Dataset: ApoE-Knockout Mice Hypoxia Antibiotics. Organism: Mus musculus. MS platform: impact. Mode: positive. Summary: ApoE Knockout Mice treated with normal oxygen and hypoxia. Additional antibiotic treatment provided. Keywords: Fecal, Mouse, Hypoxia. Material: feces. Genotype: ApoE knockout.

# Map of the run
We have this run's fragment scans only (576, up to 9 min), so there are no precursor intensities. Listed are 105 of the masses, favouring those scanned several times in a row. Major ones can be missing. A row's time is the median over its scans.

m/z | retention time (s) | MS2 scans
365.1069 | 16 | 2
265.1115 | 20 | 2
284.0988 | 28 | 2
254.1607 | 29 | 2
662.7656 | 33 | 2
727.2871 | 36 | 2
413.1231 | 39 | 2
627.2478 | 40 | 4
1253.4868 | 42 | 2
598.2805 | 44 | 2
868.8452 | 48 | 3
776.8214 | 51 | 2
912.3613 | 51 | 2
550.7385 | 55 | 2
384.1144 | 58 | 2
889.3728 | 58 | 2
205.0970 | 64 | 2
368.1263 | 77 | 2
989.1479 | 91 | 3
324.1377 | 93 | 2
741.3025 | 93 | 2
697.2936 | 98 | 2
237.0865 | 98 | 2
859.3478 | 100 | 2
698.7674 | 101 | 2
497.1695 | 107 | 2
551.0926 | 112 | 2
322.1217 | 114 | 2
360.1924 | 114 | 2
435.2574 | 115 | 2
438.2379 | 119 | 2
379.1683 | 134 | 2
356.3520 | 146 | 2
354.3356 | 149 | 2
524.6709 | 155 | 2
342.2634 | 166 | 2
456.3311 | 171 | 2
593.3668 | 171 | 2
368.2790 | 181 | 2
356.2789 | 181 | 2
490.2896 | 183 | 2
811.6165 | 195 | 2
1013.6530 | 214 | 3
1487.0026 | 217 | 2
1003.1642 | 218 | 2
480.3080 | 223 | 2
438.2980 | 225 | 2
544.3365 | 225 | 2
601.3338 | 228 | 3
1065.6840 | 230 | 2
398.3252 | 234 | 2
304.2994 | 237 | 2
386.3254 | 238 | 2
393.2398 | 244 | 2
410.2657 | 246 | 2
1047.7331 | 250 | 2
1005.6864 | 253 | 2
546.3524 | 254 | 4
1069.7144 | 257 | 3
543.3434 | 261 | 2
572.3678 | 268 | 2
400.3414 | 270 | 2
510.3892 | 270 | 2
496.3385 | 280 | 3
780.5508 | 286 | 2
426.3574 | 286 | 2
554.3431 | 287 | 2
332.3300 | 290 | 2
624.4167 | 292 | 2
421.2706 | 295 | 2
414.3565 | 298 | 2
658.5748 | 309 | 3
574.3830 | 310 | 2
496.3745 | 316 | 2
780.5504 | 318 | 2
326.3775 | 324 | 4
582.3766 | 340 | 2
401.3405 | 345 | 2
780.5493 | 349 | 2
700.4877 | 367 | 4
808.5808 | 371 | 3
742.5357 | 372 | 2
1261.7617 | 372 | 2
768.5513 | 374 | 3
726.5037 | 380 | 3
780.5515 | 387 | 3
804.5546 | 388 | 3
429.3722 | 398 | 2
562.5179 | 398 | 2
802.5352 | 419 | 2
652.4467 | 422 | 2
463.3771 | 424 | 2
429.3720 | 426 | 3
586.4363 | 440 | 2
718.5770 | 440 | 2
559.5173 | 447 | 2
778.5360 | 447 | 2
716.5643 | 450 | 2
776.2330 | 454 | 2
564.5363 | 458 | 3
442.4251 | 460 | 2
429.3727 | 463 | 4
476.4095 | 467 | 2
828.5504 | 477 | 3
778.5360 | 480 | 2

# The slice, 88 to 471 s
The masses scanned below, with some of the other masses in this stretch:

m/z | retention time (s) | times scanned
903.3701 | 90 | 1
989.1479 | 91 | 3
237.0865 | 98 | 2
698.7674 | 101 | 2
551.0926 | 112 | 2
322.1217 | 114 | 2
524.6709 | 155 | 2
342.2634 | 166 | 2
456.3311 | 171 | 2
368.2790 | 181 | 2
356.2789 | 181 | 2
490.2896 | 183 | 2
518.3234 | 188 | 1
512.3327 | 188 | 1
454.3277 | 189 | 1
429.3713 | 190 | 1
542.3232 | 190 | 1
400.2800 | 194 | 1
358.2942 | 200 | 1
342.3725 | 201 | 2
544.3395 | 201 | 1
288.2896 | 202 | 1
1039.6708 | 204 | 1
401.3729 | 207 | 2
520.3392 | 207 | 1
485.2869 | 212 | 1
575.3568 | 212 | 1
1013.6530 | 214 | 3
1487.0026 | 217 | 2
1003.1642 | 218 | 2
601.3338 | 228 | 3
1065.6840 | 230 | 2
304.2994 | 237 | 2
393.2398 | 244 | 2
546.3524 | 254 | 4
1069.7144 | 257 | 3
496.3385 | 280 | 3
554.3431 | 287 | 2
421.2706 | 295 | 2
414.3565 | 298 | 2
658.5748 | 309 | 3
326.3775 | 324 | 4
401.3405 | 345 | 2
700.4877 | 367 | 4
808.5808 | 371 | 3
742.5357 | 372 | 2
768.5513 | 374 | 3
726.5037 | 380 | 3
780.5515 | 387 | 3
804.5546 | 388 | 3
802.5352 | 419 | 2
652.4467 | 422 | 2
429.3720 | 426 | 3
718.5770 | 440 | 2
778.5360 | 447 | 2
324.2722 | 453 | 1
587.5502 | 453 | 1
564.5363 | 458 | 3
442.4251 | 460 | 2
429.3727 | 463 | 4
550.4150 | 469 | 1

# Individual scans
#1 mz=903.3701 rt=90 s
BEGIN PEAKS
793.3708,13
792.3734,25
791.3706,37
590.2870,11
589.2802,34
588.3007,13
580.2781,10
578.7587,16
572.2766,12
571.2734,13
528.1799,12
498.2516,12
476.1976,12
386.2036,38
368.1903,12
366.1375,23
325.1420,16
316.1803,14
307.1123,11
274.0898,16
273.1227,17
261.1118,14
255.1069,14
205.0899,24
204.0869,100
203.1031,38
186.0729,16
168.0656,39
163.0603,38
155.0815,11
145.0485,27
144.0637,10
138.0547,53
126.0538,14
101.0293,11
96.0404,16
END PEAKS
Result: Fragments with one fitting formula: 168.0656 C8H10NO3+, 155.0815 C7H11N2O2+, 138.0547 C7H8NO2+.

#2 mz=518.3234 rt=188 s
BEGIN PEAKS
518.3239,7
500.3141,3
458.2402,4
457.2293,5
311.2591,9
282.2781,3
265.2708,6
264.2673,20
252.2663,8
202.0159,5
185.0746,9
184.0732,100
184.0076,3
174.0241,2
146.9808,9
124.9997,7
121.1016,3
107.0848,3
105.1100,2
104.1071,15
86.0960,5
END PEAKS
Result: Tentatively the lipid LPC 18:3 (C26H48NO7P, [M+H]+).
Assigned peaks:
  518.3239 precursor
  311.2591 C19H35O3+
  264.2673 C18H34N+
  184.0732 C5H15NO4P+
  124.9997 C2H6O4P+
  104.1071 C5H14NO+
  86.0960 C5H12N+

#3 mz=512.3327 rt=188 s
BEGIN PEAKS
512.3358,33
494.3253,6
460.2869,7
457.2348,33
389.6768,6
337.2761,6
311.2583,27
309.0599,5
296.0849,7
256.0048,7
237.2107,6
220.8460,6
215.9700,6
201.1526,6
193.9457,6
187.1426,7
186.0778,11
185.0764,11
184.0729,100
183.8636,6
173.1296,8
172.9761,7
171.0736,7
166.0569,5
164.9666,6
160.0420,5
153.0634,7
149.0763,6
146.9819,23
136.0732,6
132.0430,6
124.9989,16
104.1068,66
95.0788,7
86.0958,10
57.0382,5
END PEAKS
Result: Ion C24H51NO8P+, likely [M+H]+ of C24H50NO8P; structure open.
Assigned peaks:
  512.3358 precursor
  494.3253 C24H49NO7P+ (loss of H2O)
  311.2583 C19H35O3+
  184.0729 C5H15NO4P+
  124.9989 C2H6O4P+
  104.1068 C5H14NO+
  86.0958 C5H12N+

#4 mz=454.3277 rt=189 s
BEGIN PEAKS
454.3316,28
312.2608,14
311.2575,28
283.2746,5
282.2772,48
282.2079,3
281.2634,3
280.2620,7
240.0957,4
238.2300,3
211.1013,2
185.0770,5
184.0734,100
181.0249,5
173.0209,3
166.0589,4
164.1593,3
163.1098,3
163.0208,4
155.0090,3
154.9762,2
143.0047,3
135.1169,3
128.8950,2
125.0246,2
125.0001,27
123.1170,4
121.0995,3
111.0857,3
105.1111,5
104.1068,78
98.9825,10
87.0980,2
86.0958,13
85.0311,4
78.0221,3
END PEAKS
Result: Probably LPC O-14:0, C22H48NO6P, as [M+H]+.
Assigned peaks:
  454.3316 precursor
  311.2575 C19H35O3+
  184.0734 C5H15NO4P+
  181.0249 C5H10O5P+
  125.0001 C2H6O4P+
  123.1170 C9H15+
  104.1068 C5H14NO+
  86.0958 C5H12N+

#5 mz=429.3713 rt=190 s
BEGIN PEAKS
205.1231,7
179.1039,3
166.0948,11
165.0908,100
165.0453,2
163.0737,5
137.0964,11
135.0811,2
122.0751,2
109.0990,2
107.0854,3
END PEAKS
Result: The ion is C29H49O2+. This scan alone may not settle the call.
Assigned peaks:
  205.1231 C13H17O2+
  165.0908 C10H13O2+
  137.0964 C9H13O+

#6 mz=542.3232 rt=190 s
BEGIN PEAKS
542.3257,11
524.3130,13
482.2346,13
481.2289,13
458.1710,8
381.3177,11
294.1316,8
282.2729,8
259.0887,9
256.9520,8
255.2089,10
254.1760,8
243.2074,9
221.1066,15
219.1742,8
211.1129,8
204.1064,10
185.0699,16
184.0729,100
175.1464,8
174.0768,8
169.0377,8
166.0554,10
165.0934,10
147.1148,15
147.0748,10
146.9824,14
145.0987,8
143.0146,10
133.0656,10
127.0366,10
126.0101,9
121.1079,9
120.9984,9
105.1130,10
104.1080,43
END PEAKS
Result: Tentatively the lipid LPC 20:5 (C28H48NO7P, [M+H]+).

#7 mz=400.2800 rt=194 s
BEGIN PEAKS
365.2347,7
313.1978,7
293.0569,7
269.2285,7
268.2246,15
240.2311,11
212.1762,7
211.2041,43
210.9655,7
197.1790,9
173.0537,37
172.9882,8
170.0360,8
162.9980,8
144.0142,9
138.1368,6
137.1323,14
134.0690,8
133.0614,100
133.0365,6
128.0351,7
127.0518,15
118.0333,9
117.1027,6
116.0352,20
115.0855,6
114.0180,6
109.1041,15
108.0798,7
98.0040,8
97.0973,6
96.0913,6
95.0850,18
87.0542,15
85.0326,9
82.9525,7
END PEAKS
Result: Ion C20H38N3O5+, likely [M+H]+ of C20H37N3O5; structure open. Likely class: Carboxylic acids and derivatives.
Assigned peaks:
  240.2311 C15H30NO+
  212.1762 C11H22N3O+
  137.1323 C10H17+
  133.0614 C4H9N2O3+
  117.1027 C5H13N2O+
  115.0855 C5H11N2O+
  114.0180 C4H4NO3+
  108.0798 C7H10N+
  95.0850 C7H11+
Possible structures for C20H37N3O5 [M+H]+ (probability):
  CCCCCCCCCCCCCC(=O)NCC(=O)NC(CC(N)=O)C(=O)O: 0.40
  CCCCCCCCCCCCCC(=O)NCC(=O)NCC(=O)NCC(=O)O: 0.05
  CC(C)CCCCCCCC(=O)NC(C(=O)NC(CC(N)=O)C(=O)O)C(C)C (in silico): 0.04
  not listed: 0.51

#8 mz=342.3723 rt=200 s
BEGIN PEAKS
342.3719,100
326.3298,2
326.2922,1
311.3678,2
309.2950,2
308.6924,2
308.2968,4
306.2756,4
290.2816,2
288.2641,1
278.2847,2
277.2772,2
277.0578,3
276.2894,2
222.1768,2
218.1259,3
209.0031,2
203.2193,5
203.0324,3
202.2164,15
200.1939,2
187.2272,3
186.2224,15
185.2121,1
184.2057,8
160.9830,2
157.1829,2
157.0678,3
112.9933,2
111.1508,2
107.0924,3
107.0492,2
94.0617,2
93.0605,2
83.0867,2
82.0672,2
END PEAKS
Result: Best ion formula, uncertain: C22H48NO+.

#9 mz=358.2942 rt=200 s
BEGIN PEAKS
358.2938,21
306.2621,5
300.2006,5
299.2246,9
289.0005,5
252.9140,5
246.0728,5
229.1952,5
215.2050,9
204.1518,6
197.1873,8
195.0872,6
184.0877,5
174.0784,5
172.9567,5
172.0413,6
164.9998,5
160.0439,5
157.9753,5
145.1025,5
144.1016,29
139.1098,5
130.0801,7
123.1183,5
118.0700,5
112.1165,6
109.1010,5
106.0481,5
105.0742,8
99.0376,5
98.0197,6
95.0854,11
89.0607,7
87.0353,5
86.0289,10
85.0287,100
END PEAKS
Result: Best ion formula, uncertain: C20H40NO4+. Likely class: Fatty Acyls.
Assigned peaks:
  358.2938 precursor
  306.2621 C16H36NO4+ (loss of C4H4)
  229.1952 C17H25+
  144.1016 C7H14NO2+
  109.1010 C8H13+
  95.0854 C7H11+
  85.0287 C4H5O2+

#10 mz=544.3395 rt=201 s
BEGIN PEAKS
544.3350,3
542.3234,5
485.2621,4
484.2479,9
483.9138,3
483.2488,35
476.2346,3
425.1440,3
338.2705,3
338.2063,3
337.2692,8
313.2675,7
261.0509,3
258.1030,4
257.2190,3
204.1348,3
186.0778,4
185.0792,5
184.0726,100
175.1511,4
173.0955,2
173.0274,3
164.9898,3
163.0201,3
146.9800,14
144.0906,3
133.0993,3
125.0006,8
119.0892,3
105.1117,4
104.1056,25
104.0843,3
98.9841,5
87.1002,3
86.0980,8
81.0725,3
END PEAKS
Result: Ion C28H51NO7P+, likely [M+H]+ of C28H50NO7P; structure open. This scan alone may not settle the call.
Assigned peaks:
  544.3350 precursor
  184.0726 C5H15NO4P+
  125.0006 C2H6O4P+
  98.9841 H4O4P+

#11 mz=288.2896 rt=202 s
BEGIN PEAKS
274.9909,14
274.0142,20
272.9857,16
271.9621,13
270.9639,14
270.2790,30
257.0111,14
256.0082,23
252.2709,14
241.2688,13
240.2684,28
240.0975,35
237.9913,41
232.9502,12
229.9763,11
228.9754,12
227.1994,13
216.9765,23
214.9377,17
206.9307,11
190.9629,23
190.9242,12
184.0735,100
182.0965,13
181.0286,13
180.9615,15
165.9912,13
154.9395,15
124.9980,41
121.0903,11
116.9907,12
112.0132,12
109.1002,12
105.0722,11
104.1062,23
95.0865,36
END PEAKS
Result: Losses from the precursor: H2O to 270.2790. Fragments with one fitting formula: 104.1062 C5H14NO+. Commonly read as 104.1062 (choline), though other structures fit.

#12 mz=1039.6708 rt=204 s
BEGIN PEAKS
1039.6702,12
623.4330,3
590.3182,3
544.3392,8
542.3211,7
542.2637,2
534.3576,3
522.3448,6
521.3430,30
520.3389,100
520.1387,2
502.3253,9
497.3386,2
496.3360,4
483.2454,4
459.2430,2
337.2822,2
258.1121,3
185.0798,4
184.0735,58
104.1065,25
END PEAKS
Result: Best ion formula, uncertain: C52H101N2O14P2+. Much of the strong signal is not assigned to this ion.

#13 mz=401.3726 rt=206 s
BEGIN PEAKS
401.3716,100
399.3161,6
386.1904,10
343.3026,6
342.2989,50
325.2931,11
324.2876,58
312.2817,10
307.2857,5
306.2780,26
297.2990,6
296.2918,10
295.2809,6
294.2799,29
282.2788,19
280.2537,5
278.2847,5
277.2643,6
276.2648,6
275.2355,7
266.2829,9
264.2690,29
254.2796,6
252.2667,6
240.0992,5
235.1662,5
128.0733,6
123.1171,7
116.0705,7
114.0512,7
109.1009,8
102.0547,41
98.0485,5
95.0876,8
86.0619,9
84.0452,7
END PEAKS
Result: Losses from the precursor: C3H9N to 342.2989. Fragments with one fitting formula: 123.1171 C9H15+, 116.0705 C5H10NO2+, 109.1009 C8H13+, 102.0547 C4H8NO2+. Candidate ion formulas, none certain: C23H49N2O3+ 0.39.

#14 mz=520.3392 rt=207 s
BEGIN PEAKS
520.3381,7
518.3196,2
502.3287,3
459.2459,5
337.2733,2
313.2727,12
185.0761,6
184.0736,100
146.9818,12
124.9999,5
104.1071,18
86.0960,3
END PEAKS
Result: Tentatively the lipid LPC 18:2 (C26H50NO7P, [M+H]+).
Assigned peaks:
  520.3381 precursor
  313.2727 C19H37O3+
  184.0736 C5H15NO4P+
  124.9999 C2H6O4P+
  104.1071 C5H14NO+

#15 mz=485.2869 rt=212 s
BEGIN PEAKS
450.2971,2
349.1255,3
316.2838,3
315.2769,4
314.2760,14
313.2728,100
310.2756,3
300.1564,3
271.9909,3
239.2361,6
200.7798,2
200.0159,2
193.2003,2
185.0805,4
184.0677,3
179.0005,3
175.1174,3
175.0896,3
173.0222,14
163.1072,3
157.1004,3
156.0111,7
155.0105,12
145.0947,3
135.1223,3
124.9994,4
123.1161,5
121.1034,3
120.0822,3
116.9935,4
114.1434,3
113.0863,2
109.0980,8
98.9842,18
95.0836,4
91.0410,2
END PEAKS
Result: Tentatively the lipid LPG 16:0 (C22H45O9P, [M+H]+). This scan alone may not settle the call.
Assigned peaks:
  313.2728 C19H37O3+
  239.2361 C16H31O+
  185.0805 C9H13O4+
  155.0105 C3H8O5P+
  124.9994 C2H6O4P+
  123.1161 C9H15+
  98.9842 H4O4P+

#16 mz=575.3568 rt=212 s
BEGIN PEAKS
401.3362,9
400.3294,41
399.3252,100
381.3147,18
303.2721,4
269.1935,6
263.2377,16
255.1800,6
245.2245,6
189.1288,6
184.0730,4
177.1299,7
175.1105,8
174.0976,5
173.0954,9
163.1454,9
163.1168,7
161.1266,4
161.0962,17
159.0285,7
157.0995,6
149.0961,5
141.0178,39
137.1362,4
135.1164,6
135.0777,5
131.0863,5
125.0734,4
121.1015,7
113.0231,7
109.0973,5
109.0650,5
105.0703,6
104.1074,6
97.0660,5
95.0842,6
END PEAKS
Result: Best ion formula, uncertain: C33H51O8+. This scan alone may not settle the call.
Assigned peaks:
  399.3252 C27H43O2+
  381.3147 C27H41O+
  263.2377 C18H31O+
  173.0954 C12H13O+
  161.0962 C11H13O+
  159.0285 C6H7O5+
  149.0961 C10H13O+
  141.0178 C6H5O4+
  135.1164 C10H15+
  131.0863 C10H11+
  121.1015 C9H13+
  113.0231 C5H5O3+
  109.0650 C7H9O+
  105.0703 C8H9+

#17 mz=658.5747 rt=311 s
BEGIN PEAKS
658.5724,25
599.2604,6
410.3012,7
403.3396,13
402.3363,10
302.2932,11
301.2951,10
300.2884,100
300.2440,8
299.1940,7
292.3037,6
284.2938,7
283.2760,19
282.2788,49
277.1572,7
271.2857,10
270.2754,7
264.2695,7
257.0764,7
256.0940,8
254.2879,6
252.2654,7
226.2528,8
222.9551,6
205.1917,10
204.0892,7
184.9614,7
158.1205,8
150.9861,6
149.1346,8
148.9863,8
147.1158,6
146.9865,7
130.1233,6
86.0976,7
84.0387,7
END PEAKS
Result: Tentatively the lipid Cer 42:5;O3 (C42H75NO4, [M+H]+).
Assigned peaks:
  658.5724 precursor
  402.3363 C26H44NO2+
  300.2884 C18H38NO2+
  284.2938 C18H38NO+
  282.2788 C18H36NO+
  277.1572 C20H21O+
  264.2695 C18H34N+
  226.2528 C15H32N+
  147.1158 C11H15+
  130.1233 C7H16NO+

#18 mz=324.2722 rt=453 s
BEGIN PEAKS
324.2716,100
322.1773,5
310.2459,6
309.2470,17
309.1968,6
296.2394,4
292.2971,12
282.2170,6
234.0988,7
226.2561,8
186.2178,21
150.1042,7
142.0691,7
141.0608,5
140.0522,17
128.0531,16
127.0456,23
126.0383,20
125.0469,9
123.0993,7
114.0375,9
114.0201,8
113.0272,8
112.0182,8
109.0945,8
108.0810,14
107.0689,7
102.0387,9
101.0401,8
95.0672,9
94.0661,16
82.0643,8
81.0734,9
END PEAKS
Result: Fragments with one fitting formula: 108.0810 C7H10N+, 82.0643 C5H8N+.

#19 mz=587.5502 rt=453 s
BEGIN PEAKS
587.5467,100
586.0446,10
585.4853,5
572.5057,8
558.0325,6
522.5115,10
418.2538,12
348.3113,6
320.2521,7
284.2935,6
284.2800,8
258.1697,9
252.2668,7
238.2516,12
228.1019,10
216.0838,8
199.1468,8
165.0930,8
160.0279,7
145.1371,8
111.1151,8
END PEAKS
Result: Best ion formula, uncertain: C38H71N2O2+. Another ion of the same compound would help confirm this.

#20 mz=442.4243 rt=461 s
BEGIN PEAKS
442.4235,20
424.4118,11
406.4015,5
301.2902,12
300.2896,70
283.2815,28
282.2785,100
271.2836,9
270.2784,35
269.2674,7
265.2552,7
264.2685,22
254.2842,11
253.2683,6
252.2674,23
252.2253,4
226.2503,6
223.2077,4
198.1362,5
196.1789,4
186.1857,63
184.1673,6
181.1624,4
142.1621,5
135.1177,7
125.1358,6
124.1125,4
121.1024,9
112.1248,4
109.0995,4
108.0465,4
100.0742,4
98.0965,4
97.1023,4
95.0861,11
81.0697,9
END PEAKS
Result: Tentatively the lipid Cer 27:0;O2 (C27H55NO3, [M+H]+).
Assigned peaks:
  442.4235 precursor
  300.2896 C18H38NO2+
  282.2785 C18H36NO+
  270.2784 C17H36NO+
  254.2842 C17H36N+
  252.2674 C17H34N+
  186.1857 C11H24NO+
  98.0965 C6H12N+
  95.0861 C7H11+
  81.0697 C6H9+

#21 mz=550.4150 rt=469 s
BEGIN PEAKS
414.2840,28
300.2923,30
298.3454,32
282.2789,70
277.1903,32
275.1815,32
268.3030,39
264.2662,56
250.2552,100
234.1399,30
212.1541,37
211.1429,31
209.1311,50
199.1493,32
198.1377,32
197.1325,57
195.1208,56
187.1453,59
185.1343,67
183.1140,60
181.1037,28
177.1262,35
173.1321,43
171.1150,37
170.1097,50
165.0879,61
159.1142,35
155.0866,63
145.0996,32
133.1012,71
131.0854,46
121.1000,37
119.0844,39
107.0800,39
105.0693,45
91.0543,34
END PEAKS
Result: Fragments with one fitting formula: 173.1321 C13H17+, 133.1012 C10H13+, 131.0854 C10H11+, 105.0693 C8H9+, 91.0543 C7H7+. Commonly read as 91.0543 (benzyl or tropylium), though other structures fit.

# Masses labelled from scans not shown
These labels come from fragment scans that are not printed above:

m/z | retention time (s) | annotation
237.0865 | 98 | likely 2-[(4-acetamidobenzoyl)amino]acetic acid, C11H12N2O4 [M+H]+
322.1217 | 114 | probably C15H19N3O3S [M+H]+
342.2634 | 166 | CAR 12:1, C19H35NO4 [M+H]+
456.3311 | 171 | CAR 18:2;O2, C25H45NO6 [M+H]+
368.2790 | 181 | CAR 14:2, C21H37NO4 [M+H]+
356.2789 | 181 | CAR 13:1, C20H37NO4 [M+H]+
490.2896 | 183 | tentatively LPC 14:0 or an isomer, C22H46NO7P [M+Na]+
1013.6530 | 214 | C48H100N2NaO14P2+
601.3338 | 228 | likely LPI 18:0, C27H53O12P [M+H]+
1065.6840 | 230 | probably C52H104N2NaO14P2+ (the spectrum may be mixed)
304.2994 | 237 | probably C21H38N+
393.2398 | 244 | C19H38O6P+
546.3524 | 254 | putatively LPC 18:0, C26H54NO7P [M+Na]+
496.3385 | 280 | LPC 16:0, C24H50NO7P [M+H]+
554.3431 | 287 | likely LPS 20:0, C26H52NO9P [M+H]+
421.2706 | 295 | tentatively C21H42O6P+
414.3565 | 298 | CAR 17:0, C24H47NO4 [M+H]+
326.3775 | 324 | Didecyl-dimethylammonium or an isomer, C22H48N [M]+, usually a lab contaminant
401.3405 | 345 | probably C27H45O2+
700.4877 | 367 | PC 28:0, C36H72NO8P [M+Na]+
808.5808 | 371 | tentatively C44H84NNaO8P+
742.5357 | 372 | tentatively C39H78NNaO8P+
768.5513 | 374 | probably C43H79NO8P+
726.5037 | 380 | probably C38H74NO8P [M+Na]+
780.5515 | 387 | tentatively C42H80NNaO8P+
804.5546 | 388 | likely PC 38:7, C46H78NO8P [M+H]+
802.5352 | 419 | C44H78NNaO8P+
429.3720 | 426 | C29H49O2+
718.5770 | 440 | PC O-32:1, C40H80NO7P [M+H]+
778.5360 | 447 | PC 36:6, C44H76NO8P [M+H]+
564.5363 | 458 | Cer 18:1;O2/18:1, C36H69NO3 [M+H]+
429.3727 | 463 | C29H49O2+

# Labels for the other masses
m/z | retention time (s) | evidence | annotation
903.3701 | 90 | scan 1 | unknown
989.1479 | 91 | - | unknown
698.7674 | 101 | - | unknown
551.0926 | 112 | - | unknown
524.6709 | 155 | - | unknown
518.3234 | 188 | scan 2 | tentatively LPC 18:3, C26H48NO7P [M+H]+
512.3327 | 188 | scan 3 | probably C24H50NO8P [M+H]+
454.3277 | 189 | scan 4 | likely LPC O-14:0, C22H48NO6P [M+H]+
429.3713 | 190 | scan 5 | probably C29H49O2+
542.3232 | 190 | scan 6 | tentatively LPC 20:5, C28H48NO7P [M+H]+
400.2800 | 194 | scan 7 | probably C20H37N3O5 [M+H]+
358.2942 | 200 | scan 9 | tentatively C20H40NO4+
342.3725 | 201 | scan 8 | tentatively C22H48NO+
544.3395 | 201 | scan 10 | probably C28H50NO7P [M+H]+
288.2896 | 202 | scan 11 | unknown
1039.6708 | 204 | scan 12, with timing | probably [2M+H]+ of the molecule that gives 520.3392 (tentatively LPC 18:2)
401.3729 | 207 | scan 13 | unknown
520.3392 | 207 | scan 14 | tentatively LPC 18:2, C26H50NO7P [M+H]+
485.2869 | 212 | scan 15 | tentatively LPG 16:0, C22H45O9P [M+H]+
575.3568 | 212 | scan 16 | tentatively C33H51O8+
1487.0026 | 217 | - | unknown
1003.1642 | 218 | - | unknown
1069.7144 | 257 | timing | probably [2M+Na]+ of the molecule that gives 546.3524 (putatively LPC 18:0)
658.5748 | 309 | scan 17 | tentatively Cer 42:5;O3, C42H75NO4 [M+H]+
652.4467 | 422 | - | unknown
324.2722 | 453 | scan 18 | unknown
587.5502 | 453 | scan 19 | tentatively C38H71N2O2+
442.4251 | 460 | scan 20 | tentatively Cer 27:0;O2, C27H55NO3 [M+H]+
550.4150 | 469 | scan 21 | unknown

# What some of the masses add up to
- At 207 s, 2 masses probably come from one molecule, tentatively LPC 18:2 (C26H50NO7P): 520.3392 [M+H]+ and 1039.6708 [2M+H]+.
- At 254 s, 2 masses probably come from one molecule, putatively LPC 18:0 (C26H54NO7P): 546.3524 [M+Na]+ and 1069.7144 [2M+Na]+.